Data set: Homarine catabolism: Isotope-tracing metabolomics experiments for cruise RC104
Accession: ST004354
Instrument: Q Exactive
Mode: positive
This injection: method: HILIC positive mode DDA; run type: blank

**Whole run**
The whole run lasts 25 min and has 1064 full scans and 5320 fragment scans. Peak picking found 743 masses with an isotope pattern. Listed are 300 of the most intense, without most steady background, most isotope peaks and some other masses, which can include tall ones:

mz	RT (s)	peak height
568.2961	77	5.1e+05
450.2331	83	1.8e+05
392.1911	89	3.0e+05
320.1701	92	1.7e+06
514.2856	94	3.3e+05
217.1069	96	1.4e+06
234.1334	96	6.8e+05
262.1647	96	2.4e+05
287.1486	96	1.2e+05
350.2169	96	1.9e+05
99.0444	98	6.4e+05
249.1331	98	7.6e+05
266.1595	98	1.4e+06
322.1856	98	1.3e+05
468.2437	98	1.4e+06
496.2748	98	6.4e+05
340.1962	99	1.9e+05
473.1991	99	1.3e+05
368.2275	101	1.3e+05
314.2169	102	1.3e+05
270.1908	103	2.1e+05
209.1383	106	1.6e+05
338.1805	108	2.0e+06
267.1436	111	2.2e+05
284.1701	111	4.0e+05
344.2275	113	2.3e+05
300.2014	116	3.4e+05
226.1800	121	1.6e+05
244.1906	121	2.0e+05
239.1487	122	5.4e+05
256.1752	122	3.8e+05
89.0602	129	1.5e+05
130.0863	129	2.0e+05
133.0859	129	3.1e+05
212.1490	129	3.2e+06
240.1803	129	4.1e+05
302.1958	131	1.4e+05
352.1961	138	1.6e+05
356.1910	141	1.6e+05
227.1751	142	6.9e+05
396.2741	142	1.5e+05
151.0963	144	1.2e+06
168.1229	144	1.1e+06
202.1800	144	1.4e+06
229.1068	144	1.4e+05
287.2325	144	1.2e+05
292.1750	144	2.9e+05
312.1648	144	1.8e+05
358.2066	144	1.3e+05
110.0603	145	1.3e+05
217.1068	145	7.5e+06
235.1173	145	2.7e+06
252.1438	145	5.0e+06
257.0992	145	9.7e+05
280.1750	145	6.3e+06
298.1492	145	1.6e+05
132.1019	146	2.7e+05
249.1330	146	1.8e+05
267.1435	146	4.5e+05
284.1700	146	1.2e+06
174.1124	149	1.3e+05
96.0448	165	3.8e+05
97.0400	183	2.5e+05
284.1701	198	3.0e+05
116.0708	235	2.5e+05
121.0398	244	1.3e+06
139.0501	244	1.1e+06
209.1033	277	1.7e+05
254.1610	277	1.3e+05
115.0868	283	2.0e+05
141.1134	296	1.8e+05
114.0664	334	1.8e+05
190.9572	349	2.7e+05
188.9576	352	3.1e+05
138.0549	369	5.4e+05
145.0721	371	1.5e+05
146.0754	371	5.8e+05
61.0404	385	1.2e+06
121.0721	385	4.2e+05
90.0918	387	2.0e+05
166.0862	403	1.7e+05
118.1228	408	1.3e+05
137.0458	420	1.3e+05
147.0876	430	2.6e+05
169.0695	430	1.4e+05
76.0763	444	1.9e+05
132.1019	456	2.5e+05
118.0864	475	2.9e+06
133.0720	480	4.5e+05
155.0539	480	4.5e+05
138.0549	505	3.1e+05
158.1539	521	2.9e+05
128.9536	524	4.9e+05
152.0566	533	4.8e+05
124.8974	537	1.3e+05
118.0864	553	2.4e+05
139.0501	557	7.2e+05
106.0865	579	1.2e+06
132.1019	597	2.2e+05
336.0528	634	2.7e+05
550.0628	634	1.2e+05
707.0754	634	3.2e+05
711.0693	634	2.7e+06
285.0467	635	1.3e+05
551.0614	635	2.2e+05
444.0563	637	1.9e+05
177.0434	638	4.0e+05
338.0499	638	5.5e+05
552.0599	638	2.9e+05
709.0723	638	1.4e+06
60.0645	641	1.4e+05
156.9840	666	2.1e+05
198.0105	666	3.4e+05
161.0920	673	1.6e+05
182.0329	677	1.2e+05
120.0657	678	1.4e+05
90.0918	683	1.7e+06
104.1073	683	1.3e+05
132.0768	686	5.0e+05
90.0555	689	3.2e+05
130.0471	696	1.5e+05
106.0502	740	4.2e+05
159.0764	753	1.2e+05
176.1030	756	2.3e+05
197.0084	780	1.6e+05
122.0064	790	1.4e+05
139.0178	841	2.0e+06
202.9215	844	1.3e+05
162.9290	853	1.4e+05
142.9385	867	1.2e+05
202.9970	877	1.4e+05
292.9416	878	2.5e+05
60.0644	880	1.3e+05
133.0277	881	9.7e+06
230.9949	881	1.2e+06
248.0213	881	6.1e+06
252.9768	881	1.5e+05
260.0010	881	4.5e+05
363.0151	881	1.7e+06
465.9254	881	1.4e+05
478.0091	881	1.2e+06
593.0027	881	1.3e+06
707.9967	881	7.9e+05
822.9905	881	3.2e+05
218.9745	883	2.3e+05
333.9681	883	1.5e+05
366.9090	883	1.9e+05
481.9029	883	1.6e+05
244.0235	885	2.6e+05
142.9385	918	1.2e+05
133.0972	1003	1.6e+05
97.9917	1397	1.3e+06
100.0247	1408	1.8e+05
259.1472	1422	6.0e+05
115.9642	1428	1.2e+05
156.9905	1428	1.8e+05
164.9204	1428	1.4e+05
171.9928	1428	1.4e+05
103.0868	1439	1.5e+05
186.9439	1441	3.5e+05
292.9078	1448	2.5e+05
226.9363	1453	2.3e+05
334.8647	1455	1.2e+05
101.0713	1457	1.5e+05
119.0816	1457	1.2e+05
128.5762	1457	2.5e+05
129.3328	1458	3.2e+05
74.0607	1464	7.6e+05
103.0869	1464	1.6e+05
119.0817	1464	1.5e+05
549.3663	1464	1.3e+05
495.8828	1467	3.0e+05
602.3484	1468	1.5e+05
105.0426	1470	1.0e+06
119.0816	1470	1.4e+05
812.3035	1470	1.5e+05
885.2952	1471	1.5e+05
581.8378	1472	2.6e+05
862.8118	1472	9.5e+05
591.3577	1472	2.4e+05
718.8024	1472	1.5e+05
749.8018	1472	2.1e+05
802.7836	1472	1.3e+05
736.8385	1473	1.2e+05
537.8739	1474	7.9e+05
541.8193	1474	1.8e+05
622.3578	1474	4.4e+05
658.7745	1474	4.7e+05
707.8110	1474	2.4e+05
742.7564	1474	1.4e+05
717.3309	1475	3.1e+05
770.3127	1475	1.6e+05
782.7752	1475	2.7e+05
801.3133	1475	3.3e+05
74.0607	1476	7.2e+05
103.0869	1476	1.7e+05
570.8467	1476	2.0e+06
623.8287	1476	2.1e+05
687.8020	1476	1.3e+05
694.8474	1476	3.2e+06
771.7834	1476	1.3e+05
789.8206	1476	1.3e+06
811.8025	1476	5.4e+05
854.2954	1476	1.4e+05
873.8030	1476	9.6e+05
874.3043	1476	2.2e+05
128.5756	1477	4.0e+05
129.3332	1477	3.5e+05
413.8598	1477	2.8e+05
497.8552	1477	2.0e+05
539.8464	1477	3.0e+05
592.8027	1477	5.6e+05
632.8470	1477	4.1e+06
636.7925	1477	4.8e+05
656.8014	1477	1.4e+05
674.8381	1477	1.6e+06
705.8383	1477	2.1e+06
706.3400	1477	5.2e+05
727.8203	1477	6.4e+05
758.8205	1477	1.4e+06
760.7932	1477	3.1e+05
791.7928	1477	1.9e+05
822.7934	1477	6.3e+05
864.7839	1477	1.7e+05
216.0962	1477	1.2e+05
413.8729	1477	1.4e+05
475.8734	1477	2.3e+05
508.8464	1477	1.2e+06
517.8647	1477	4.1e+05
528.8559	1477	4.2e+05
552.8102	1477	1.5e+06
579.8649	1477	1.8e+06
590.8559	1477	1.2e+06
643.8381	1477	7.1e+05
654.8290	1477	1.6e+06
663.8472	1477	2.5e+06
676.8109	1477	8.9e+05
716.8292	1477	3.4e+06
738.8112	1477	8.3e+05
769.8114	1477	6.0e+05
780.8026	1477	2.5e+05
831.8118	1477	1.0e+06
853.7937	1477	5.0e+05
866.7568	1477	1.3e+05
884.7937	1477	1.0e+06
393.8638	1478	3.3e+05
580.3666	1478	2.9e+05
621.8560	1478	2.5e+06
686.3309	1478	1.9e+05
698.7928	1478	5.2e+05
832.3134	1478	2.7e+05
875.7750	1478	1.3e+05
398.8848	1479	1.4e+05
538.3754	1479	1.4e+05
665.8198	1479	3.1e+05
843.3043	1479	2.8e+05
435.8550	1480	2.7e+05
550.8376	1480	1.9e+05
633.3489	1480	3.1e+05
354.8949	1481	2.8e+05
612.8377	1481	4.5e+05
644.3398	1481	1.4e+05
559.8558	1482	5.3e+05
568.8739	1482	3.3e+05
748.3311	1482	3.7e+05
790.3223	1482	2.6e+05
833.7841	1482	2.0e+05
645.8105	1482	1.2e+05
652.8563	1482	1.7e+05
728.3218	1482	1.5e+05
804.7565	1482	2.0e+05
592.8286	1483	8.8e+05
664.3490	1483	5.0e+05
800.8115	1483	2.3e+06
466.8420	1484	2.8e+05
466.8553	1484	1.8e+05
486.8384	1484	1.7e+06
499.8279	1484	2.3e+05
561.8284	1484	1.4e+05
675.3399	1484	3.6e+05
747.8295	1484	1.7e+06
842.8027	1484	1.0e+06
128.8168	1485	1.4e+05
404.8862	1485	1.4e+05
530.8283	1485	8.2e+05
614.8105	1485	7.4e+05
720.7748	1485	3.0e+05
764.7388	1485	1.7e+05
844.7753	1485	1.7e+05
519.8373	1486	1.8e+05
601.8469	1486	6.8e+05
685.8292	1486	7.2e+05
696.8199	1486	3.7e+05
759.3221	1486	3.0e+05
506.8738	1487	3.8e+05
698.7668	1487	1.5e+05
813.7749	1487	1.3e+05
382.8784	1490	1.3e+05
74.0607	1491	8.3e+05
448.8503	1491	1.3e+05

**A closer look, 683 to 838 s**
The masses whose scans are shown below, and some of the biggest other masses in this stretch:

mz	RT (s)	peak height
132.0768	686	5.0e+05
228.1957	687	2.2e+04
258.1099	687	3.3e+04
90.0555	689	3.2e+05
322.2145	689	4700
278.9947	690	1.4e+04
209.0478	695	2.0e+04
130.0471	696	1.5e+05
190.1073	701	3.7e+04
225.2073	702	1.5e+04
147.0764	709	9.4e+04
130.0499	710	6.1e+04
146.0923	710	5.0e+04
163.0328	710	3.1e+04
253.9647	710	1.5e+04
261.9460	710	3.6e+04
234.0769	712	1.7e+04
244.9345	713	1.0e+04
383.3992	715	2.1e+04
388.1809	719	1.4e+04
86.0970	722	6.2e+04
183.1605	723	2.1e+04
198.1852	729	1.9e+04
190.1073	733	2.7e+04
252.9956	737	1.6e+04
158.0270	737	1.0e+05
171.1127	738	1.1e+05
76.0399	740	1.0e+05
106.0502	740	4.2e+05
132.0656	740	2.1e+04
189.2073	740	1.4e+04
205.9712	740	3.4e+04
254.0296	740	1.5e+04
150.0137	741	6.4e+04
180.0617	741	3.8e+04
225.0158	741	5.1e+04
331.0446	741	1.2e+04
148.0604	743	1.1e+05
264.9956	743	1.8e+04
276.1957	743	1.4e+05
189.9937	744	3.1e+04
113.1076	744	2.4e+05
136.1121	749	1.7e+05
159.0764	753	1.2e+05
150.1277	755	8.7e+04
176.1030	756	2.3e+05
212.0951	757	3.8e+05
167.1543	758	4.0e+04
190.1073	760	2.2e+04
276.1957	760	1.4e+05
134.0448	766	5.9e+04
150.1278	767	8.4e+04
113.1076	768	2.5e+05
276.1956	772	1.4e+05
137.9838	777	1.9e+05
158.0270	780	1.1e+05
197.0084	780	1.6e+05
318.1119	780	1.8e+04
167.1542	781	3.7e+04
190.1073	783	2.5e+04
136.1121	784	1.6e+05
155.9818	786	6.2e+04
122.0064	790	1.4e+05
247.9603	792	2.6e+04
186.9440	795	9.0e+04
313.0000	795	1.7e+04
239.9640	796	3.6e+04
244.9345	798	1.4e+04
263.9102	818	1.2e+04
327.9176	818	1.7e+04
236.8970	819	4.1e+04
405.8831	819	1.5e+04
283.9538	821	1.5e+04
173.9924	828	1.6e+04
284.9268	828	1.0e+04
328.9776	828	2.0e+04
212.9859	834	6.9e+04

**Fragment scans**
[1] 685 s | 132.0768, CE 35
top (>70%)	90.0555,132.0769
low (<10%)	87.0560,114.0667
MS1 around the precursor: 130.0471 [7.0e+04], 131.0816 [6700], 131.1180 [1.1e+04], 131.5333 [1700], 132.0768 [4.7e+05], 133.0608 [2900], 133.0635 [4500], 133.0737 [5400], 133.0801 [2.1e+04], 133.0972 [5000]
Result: [M+H]+ of C4H9N3O2, probably Creatine, CN(CC(=O)O)C(=N)N. Confidence 0.86.
Chance of each structure for C4H9N3O2 [M+H]+:
- Creatine, CN(CC(=O)O)C(=N)N, p=0.86
- something else, p=0.14

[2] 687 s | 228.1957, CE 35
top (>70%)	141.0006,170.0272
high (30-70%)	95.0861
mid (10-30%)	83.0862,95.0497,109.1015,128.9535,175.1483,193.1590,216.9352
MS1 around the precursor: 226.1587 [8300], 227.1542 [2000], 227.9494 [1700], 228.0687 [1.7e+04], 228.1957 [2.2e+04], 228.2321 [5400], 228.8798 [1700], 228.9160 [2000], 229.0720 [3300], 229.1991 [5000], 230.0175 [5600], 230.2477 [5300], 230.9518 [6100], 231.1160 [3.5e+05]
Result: Peaks explained: 175.1483 C13H19+, 109.1015 C8H13+, 95.0861 C7H11+, 95.0497 C6H7O+. Ion formula C13H26NO2+; adduct and structure open. Confidence 1.00. The spectrum may be mixed.

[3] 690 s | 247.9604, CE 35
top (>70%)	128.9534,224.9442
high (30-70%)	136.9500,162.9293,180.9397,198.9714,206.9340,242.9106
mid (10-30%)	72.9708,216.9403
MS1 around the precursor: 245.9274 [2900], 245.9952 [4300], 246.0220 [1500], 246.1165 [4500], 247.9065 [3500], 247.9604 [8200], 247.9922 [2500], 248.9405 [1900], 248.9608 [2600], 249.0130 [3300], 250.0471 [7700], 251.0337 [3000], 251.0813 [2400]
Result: Likely inorganic or metal-containing ion. Confidence 0.80.

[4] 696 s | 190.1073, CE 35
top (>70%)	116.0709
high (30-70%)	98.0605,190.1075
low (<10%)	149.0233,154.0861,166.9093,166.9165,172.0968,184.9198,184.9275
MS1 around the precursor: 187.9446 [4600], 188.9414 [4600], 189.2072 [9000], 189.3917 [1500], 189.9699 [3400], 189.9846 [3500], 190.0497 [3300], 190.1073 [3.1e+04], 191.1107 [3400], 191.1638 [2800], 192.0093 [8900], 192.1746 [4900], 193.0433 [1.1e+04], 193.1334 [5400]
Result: Ion formula C8H16NO4+; adduct and structure open. This scan alone may not settle the call. Confidence 0.97.

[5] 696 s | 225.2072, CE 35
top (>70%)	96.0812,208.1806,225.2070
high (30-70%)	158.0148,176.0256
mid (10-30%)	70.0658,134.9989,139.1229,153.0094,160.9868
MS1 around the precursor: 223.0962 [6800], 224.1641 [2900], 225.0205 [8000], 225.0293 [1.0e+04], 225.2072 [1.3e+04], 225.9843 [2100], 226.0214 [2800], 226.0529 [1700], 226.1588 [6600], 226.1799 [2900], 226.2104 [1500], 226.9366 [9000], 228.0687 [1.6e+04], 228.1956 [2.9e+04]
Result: Neutral losses: NH3 to 208.1806. Best ion formula, uncertain: C12H25N4+. This spectrum alone may not be enough to confirm it. Confidence 0.80. The spectrum may be mixed.
Chance of each structure for C12H24N4 [M+H]+:
- CC1CC2NC(C)NC3NC(C)CC(N1)C23, p=0.17
- 5,12-dimethyl-1,4,8,11-tetrazacyclotetradeca-4,11-diene, CC1=NCCNCCC(C)=NCCNCC1, p=0.11
- CC1CC2NC(C)CC3NC(C)CC(N1)N32, p=0.04
- something else, p=0.68

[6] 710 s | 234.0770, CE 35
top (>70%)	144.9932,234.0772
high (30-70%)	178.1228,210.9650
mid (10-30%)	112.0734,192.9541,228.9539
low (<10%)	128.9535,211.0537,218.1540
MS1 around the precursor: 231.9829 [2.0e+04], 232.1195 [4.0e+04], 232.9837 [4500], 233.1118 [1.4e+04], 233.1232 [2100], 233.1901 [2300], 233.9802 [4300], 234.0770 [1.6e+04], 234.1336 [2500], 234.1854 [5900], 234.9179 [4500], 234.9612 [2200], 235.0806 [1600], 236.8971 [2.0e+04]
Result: Ion formula C7H17NNaO4S+; adduct and structure open. Another ion of the same compound would help confirm this.

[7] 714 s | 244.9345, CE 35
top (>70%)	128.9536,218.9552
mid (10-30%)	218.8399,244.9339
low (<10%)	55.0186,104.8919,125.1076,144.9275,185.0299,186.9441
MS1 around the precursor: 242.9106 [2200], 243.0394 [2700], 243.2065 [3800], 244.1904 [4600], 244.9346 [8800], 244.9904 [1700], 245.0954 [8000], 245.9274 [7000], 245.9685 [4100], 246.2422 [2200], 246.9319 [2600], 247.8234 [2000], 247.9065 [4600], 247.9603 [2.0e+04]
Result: Likely inorganic or metal-containing ion. Confidence 0.80. The spectrum may be mixed.

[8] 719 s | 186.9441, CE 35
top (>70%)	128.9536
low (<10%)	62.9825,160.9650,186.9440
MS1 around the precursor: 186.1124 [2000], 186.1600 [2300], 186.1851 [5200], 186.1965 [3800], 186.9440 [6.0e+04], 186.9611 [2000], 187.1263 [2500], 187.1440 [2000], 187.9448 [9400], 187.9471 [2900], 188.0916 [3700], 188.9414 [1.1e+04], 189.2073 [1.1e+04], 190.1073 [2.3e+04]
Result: Likely inorganic or metal-containing ion. Confidence 0.80.

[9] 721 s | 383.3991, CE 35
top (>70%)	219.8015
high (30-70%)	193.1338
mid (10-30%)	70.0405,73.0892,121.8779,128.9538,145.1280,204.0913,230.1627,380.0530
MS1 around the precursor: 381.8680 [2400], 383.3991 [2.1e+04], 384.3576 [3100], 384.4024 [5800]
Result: Fragments with one fitting formula: 70.0405 C2H4N3+.

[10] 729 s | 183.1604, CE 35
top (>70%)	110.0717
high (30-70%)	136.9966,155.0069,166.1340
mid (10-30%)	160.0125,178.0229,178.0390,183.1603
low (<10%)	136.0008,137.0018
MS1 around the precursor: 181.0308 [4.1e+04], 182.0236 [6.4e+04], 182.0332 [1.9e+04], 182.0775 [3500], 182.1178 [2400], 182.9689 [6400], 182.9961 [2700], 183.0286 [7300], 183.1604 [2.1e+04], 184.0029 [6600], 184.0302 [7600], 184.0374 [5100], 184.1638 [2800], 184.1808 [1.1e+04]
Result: Neutral losses: NH3 to 166.1340. Assigned ions: 166.1340 C9H16N3+, 110.0717 C5H8N3+. Ion formula C9H19N4+; adduct and structure open.

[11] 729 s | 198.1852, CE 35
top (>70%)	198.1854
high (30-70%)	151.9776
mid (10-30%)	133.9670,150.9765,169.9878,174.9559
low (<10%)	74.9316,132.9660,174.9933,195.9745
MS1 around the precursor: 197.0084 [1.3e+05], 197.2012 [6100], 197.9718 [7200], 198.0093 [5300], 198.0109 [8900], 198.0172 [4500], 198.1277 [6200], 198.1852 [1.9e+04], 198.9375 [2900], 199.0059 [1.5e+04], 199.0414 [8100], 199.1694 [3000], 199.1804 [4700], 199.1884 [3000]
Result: Likely inorganic or metal-containing ion. Confidence 0.80. The spectrum may be mixed.

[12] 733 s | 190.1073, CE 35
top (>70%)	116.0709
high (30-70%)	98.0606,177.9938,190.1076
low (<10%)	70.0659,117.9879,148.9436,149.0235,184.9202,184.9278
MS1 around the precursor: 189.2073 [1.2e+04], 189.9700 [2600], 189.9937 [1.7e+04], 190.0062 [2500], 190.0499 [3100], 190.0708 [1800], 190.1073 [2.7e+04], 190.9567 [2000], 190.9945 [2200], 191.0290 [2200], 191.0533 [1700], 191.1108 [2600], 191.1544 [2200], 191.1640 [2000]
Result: Best ion formula, uncertain: C8H16NO4+. This spectrum alone may not be enough to confirm it. Confidence 0.84. The spectrum may be mixed.

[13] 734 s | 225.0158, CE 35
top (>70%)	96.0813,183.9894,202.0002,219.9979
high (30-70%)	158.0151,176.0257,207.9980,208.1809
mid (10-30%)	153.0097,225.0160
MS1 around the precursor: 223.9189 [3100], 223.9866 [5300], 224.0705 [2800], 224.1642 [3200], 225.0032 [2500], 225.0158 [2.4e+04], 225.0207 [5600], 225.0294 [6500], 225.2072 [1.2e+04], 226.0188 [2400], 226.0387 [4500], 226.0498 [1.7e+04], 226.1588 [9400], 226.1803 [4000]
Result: Unassigned. The spectrum may be mixed.

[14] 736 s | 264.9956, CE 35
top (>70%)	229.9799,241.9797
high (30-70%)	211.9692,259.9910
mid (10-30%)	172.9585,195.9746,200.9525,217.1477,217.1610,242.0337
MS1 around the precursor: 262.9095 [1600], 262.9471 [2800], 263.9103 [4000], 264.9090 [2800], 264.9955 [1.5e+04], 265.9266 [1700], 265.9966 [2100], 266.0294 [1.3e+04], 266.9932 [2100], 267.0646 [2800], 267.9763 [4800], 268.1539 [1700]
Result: Likely inorganic or metal-containing ion. Confidence 0.80.

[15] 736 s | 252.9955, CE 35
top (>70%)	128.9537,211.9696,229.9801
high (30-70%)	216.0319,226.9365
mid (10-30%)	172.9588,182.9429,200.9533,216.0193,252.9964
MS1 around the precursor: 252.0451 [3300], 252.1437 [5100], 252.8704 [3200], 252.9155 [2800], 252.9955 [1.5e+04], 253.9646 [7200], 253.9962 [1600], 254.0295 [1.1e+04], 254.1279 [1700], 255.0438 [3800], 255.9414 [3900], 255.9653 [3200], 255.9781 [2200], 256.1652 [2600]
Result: Likely inorganic or metal-containing ion. Confidence 0.65.

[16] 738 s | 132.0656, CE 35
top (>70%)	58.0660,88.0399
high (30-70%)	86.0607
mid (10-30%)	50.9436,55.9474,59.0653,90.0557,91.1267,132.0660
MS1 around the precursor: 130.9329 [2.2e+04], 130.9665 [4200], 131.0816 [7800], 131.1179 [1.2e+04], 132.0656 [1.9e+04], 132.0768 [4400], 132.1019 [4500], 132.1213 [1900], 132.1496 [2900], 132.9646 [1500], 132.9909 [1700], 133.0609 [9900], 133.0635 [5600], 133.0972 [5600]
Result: Neutral losses: C2H2O to 90.0557, CH2O2 to 86.0607, C2H2O3 to 58.0660. Ion C5H10NO3+, likely [M+H]+ of C5H9NO3; structure open. Confidence 0.83.

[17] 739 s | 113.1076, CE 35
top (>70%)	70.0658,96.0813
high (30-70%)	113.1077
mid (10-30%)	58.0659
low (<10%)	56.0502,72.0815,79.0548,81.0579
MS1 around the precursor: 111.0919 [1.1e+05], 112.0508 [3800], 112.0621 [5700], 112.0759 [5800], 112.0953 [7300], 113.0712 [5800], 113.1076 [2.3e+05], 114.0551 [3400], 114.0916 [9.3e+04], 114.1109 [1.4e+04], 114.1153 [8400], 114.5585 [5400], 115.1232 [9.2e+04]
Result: Peaks explained: 96.0813 C6H10N+, 72.0815 C4H10N+, 70.0658 C4H8N+, 58.0659 C3H8N+. Ion C6H13N2+, likely [M+H]+ of C6H12N2; structure open. Confidence 0.96.

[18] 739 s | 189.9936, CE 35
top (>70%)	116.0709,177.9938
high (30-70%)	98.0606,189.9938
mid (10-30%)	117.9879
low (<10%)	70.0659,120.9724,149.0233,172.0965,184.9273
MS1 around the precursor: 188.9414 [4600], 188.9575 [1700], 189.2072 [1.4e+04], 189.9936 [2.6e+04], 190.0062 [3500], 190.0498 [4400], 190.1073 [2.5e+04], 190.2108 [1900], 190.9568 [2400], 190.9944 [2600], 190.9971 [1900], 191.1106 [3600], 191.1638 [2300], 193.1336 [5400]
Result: Unassigned. The spectrum may be mixed.

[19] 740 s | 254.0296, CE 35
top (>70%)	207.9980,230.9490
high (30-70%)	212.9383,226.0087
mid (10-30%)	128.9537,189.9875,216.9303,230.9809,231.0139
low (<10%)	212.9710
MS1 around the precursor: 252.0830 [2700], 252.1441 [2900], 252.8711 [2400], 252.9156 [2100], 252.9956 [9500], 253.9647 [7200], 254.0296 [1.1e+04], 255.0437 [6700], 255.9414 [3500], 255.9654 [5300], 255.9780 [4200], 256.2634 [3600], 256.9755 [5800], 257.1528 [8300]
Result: Likely inorganic or metal-containing ion. Confidence 0.65.

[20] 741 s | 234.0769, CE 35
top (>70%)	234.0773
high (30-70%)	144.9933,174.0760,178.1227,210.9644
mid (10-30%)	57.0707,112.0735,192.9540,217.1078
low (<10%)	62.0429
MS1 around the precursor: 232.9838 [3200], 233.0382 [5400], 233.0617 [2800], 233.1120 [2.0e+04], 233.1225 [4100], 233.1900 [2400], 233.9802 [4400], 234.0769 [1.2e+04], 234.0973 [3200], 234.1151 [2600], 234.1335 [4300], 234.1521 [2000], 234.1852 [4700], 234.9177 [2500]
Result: Ion formula C7H17NNaO4S+; adduct and structure open. Another ion of the same compound would help confirm this. The spectrum may be mixed.

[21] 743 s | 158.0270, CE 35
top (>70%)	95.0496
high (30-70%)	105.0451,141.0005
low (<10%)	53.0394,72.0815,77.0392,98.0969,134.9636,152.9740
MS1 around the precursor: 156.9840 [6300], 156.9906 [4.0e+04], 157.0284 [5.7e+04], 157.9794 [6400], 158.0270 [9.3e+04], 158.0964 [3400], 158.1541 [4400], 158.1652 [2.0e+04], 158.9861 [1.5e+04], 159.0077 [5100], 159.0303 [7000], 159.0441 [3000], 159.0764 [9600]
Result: Assigned product ions: 141.0005 C6H5O2S+, 95.0496 C6H7O+, 77.0392 C6H5+, 53.0394 C4H5+. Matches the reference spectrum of Benzenesulfonamide. Formula C6H7NO2S, ion [M+H]+, structure N=S(=O)(O)c1ccccc1.

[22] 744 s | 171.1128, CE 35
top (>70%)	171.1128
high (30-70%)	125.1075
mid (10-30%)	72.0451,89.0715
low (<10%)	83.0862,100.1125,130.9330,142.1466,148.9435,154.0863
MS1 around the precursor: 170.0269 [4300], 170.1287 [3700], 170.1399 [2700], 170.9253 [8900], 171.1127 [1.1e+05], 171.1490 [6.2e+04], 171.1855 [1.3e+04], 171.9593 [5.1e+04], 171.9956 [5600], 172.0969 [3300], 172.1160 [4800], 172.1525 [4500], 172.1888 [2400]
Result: Ion C8H15N2O2+, likely [M+H]+ of C8H14N2O2; structure open. Confidence 0.82. Likely class: Carboxylic acids and derivatives.
Chance of each structure for C8H14N2O2 [M+H]+:
- 2-(2-cyanoethylamino)-3-methylbutanoic acid, CC(C)C(NCCC#N)C(=O)O, p=0.08
- CC1=NCCCCC(C(=O)O)N1, p=0.06
- CC1=NC(C(=O)O)CC(C)(C)N1 (in silico), p=0.03
- something else, p=0.83

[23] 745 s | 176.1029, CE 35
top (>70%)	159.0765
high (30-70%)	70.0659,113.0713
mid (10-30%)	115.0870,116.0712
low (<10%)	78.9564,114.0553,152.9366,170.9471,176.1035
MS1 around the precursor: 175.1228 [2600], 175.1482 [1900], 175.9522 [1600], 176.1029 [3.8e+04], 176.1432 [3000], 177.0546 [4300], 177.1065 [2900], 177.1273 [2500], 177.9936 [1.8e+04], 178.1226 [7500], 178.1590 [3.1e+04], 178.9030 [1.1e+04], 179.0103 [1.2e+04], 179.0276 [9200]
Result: Assigned product ions: 159.0765 C6H11N2O3+, 113.0713 C5H9N2O+, 70.0659 C4H8N+. Citrulline, C6H13N3O3, [M+H]+, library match (level 2). SMILES NC(=O)NCCCC(N)C(=O)O

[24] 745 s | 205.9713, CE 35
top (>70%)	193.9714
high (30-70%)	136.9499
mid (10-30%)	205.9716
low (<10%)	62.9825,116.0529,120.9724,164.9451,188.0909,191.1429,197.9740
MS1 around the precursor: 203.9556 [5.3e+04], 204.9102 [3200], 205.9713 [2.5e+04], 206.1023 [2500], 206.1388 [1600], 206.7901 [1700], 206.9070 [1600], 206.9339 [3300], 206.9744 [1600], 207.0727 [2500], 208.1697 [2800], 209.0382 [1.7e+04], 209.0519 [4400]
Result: Likely inorganic or metal-containing ion. Confidence 0.65.

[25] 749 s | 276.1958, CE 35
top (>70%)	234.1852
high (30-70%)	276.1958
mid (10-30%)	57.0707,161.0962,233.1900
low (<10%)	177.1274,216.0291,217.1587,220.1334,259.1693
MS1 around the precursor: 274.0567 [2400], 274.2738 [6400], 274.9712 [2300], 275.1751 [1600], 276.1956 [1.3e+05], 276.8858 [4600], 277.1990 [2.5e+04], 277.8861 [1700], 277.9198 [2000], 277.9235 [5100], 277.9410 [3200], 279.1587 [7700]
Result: Ion formula C17H26NO2+; adduct and structure open. Confidence 0.93.

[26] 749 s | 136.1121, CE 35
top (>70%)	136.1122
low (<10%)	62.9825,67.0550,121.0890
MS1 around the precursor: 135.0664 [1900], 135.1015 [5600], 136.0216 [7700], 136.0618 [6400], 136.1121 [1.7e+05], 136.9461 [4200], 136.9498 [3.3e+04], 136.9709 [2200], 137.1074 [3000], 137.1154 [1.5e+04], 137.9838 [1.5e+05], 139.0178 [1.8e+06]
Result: Ion formula C9H14N+; adduct and structure open. Confidence 1.00.

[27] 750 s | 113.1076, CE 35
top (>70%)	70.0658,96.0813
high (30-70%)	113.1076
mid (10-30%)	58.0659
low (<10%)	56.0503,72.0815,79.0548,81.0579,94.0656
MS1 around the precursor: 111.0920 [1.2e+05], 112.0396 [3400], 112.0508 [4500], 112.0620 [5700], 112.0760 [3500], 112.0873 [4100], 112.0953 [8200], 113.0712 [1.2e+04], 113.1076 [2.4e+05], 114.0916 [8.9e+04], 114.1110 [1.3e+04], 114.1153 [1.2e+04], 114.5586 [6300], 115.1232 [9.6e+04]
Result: Ion C6H13N2+, likely [M+H]+ of C6H12N2; structure open. Confidence 0.96.

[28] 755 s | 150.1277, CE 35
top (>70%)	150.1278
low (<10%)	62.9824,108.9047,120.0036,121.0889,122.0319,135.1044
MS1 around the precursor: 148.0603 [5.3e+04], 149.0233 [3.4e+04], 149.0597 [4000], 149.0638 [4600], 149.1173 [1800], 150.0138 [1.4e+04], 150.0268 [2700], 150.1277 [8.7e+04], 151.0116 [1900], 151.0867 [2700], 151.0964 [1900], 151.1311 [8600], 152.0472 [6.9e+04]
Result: Best ion formula, uncertain: C10H16N+.

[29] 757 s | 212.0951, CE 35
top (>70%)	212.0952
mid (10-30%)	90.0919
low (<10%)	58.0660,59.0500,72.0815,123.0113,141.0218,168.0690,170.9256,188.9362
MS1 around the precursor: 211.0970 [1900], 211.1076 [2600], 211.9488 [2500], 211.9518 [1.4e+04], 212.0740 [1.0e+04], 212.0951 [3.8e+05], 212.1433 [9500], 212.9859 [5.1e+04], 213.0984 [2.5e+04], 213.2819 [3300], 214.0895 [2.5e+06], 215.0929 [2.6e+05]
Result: Ion formula C7H18NO4S+; adduct and structure open. Confidence 1.00. Likely class: Organic sulfonic acids and derivatives.

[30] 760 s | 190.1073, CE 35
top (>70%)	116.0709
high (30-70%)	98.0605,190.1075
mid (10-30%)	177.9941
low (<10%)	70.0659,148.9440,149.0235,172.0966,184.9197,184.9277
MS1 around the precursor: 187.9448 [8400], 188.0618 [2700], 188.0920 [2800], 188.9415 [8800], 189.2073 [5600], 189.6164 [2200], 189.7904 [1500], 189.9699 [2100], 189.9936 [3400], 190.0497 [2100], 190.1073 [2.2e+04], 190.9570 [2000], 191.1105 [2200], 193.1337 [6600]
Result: Ion formula C8H16NO4+; adduct and structure open. Confidence 1.00. Likely class: Carboxylic acids and derivatives.

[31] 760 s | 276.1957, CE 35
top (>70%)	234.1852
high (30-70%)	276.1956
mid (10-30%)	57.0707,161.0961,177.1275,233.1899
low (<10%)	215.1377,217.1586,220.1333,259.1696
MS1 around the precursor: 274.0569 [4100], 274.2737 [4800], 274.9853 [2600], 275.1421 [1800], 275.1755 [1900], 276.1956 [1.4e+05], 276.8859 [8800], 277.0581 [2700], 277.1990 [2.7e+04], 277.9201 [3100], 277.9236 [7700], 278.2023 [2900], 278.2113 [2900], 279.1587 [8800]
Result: Peaks explained: 234.1852 C15H24NO+, 233.1899 C16H25O+, 217.1586 C15H21O+, 177.1275 C12H17O+, 161.0961 C11H13O+, 57.0707 C4H9+. Ion formula C17H26NO2+; adduct and structure open. Confidence 0.93.
Chance of each structure for C17H25NO2 [M+H]+:
- CC(C)(C)c1cc(C2CC(=O)N2)cc(C(C)(C)C)c1O (in silico), p=0.10
- 3-(3,5-ditert-butyl-2-hydroxyphenyl)prop-2-enamide, CC(C)(C)c1cc(C=CC(N)=O)c(O)c(C(C)(C)C)c1, p=0.03
- something else, p=0.87

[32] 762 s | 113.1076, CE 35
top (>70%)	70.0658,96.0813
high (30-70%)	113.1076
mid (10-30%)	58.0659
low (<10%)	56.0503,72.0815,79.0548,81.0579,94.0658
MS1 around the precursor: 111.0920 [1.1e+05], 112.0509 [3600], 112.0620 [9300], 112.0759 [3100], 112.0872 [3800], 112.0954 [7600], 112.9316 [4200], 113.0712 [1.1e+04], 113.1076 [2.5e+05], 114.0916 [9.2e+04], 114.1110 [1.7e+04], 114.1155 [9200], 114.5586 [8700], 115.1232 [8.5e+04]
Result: Ion C6H13N2+, likely [M+H]+ of C6H12N2; structure open. Confidence 0.96.

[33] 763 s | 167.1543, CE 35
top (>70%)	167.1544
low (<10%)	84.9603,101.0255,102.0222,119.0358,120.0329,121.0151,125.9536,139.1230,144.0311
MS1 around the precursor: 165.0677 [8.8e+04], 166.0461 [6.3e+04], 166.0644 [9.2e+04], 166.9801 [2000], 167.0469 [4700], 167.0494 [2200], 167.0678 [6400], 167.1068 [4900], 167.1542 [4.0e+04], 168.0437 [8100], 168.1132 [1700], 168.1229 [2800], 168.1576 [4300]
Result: Neutral losses: C2H4 to 139.1230. Ion formula C10H19N2+; adduct and structure open. Another ion of the same compound would help confirm this.

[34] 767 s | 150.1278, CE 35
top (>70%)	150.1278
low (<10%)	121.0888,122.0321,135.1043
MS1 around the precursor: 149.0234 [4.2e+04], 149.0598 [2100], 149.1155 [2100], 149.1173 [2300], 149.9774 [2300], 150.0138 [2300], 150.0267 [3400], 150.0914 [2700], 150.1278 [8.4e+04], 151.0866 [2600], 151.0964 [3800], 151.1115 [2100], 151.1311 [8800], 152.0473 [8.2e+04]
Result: Ion formula C10H16N+; adduct and structure open. Confidence 1.00.

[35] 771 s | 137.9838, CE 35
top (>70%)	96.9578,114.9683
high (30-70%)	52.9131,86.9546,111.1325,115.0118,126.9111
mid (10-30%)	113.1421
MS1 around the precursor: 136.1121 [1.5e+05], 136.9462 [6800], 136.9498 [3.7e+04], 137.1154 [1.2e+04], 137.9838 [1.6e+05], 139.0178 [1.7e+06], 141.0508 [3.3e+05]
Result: Likely inorganic or metal-containing ion. Confidence 0.65.

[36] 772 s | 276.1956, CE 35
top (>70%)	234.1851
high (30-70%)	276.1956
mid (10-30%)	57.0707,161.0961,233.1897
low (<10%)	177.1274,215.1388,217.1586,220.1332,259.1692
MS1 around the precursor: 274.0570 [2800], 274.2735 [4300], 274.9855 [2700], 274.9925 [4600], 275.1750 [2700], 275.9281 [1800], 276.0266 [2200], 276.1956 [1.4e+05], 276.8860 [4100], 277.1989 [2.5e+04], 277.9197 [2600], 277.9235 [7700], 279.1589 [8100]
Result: Ion formula C17H26NO2+; adduct and structure open. Confidence 0.93.
Chance of each structure for C17H25NO2 [M+H]+:
- CC(C)(C)c1cc(C2CC(=O)N2)cc(C(C)(C)C)c1O (in silico), p=0.10
- 3-(3,5-ditert-butyl-2-hydroxyphenyl)prop-2-enamide, CC(C)(C)c1cc(C=CC(N)=O)c(O)c(C(C)(C)C)c1, p=0.03
- something else, p=0.87

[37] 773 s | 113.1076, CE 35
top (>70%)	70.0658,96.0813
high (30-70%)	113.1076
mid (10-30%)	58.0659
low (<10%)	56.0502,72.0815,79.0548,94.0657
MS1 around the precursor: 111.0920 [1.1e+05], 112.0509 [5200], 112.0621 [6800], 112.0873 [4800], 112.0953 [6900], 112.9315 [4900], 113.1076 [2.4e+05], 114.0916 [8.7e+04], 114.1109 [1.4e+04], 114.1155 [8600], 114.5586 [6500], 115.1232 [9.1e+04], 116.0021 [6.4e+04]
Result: Ion C6H13N2+, likely [M+H]+ of C6H12N2; structure open. Confidence 0.96.

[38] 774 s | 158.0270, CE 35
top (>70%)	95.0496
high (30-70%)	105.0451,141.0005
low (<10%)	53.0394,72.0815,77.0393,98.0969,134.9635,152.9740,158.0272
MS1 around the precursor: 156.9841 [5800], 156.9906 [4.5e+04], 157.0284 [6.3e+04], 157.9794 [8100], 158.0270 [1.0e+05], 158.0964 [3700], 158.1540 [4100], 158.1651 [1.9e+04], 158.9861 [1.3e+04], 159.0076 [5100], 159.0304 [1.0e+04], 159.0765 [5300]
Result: C6H7NO2S, seen as [M+H]+. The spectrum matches Benzenesulfonamide, c1ccccc1S(=N)(=O)O (MSI level 2).

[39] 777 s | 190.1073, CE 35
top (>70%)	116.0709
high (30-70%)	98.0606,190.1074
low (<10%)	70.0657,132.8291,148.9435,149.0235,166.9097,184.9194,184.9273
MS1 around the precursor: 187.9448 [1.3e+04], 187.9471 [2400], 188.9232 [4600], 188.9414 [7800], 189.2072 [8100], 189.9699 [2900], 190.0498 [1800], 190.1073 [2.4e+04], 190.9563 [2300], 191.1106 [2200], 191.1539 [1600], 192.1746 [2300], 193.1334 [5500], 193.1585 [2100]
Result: Ion formula C8H16NO4+; adduct and structure open. Confidence 1.00.

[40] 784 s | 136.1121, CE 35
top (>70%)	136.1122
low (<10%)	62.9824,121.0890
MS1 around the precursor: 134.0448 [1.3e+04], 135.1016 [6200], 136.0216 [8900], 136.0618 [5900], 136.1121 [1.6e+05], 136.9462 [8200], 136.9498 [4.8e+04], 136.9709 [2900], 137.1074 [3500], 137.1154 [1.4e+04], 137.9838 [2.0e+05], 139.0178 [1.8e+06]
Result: Ion formula C9H14N+; adduct and structure open. This scan alone may not settle the call. Confidence 0.98.

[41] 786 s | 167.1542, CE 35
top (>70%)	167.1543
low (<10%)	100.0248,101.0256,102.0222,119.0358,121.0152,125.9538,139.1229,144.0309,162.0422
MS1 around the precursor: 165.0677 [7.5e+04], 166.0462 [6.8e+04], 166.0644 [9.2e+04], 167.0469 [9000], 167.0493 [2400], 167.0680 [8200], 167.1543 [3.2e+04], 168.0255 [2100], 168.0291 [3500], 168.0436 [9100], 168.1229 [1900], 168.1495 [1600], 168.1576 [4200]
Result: Neutral losses: C2H4 to 139.1229. Ion formula C10H19N2+; adduct and structure open. Another ion of the same compound would help confirm this.

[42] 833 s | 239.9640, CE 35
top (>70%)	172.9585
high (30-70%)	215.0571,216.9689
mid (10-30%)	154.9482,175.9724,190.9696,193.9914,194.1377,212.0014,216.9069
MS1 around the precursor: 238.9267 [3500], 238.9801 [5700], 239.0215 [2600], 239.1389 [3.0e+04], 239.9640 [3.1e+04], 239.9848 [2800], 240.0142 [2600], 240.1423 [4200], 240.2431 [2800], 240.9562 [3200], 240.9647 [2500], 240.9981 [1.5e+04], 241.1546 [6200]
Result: Likely inorganic or metal-containing ion. Confidence 0.65.

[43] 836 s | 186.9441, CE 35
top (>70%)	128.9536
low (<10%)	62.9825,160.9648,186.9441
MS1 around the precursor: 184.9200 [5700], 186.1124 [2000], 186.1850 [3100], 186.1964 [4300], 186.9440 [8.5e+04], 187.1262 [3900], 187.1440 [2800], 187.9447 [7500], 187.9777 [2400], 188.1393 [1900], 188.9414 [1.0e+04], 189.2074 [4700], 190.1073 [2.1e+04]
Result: Likely inorganic or metal-containing ion. Confidence 0.80.

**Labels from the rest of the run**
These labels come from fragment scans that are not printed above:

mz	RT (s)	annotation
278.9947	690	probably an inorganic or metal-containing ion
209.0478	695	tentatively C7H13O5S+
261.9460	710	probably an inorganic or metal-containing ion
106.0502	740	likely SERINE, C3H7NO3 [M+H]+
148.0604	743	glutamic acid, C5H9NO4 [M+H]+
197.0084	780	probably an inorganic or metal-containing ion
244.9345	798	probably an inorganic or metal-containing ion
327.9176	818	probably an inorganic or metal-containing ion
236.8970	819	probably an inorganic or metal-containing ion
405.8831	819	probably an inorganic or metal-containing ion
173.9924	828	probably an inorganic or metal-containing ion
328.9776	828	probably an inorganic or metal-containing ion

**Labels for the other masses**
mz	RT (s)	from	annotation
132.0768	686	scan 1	likely Creatine, C4H9N3O2 [M+H]+
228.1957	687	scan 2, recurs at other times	C13H26NO2+ (the spectrum may be mixed) (perhaps background, or a peak's tail)
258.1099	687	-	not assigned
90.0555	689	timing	probably an in-source fragment of the molecule that gives 132.0768 (likely Creatine)
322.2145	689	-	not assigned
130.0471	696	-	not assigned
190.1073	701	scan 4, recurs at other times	probably C8H16NO4+ (perhaps background, or a peak's tail)
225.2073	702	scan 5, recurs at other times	tentatively C12H25N4+ (the spectrum may be mixed) (perhaps background, or a peak's tail)
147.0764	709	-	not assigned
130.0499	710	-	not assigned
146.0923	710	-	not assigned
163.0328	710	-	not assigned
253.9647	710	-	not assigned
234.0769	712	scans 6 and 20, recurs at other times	probably C7H17NNaO4S+ (perhaps background, or a peak's tail)
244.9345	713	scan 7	probably an inorganic or metal-containing ion
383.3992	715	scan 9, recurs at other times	not assigned (perhaps background, or a peak's tail)
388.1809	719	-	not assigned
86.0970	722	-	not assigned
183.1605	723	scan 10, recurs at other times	probably C9H19N4+ (perhaps background, or a peak's tail)
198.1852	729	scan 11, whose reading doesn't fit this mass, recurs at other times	not assigned (perhaps background, or a peak's tail)
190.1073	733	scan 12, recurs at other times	tentatively C8H16NO4+ (the spectrum may be mixed) (perhaps background, or a peak's tail)
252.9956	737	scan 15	probably an inorganic or metal-containing ion
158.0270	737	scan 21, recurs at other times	putatively Benzenesulfonamide, C6H7NO2S [M+H]+ (perhaps background, or a peak's tail)
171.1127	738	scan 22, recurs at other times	probably C8H14N2O2 [M+H]+ (perhaps background, or a peak's tail)
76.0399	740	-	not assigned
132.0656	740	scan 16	probably C5H9NO3 [M+H]+
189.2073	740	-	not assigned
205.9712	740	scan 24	probably an inorganic or metal-containing ion
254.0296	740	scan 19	probably an inorganic or metal-containing ion
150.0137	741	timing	probably [M+2Na-H]+ of the molecule that gives 106.0502 (likely SERINE)
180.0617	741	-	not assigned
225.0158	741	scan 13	not assigned
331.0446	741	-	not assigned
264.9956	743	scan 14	probably an inorganic or metal-containing ion
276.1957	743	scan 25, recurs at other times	C17H26NO2+ (perhaps background, or a peak's tail)
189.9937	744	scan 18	not assigned
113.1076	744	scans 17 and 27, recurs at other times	probably C6H12N2 [M+H]+ (perhaps background, or a peak's tail)
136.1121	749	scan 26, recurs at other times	C9H14N+ (perhaps background, or a peak's tail)
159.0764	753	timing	probably [M+H-NH3]+ of the molecule that gives 176.1030 (putatively Citrulline)
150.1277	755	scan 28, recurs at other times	tentatively C10H16N+ (perhaps background, or a peak's tail)
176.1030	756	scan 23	putatively Citrulline, C6H13N3O3 [M+H]+
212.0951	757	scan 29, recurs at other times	C7H18NO4S+ (perhaps background, or a peak's tail)
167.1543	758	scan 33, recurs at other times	probably C10H19N2+ (perhaps background, or a peak's tail)
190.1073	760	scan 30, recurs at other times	C8H16NO4+ (perhaps background, or a peak's tail)
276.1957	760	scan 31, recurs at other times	C17H26NO2+ (perhaps background, or a peak's tail)
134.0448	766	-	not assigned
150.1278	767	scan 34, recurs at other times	C10H16N+ (perhaps background, or a peak's tail)
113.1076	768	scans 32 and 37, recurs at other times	probably C6H12N2 [M+H]+ (perhaps background, or a peak's tail)
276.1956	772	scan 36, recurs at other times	C17H26NO2+ (perhaps background, or a peak's tail)
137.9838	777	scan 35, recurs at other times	probably an inorganic or metal-containing ion (perhaps background, or a peak's tail)
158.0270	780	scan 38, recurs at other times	putatively Benzenesulfonamide, C6H7NO2S [M+H]+ (perhaps background, or a peak's tail)
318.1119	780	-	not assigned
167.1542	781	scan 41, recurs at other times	probably C10H19N2+ (perhaps background, or a peak's tail)
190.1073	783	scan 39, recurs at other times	C8H16NO4+ (perhaps background, or a peak's tail)
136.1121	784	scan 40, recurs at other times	probably C9H14N+ (perhaps background, or a peak's tail)
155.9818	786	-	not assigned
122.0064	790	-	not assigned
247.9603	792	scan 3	probably an inorganic or metal-containing ion
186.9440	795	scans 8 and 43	probably an inorganic or metal-containing ion
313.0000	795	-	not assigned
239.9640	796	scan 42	probably an inorganic or metal-containing ion
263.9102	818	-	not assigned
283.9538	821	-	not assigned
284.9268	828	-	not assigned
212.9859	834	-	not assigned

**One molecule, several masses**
- At 686 s, 2 masses probably come from one molecule, likely Creatine (C4H9N3O2): 132.0768 [M+H]+ and 90.0555 fragment.
- At 740 s, 2 masses probably come from one molecule, likely SERINE (C3H7NO3): 106.0502 [M+H]+ and 150.0137 [M+2Na-H]+.
- At 756 s, 2 masses probably come from one molecule, putatively Citrulline (C6H13N3O3): 176.1030 [M+H]+ and 159.0764 [M+H-NH3]+.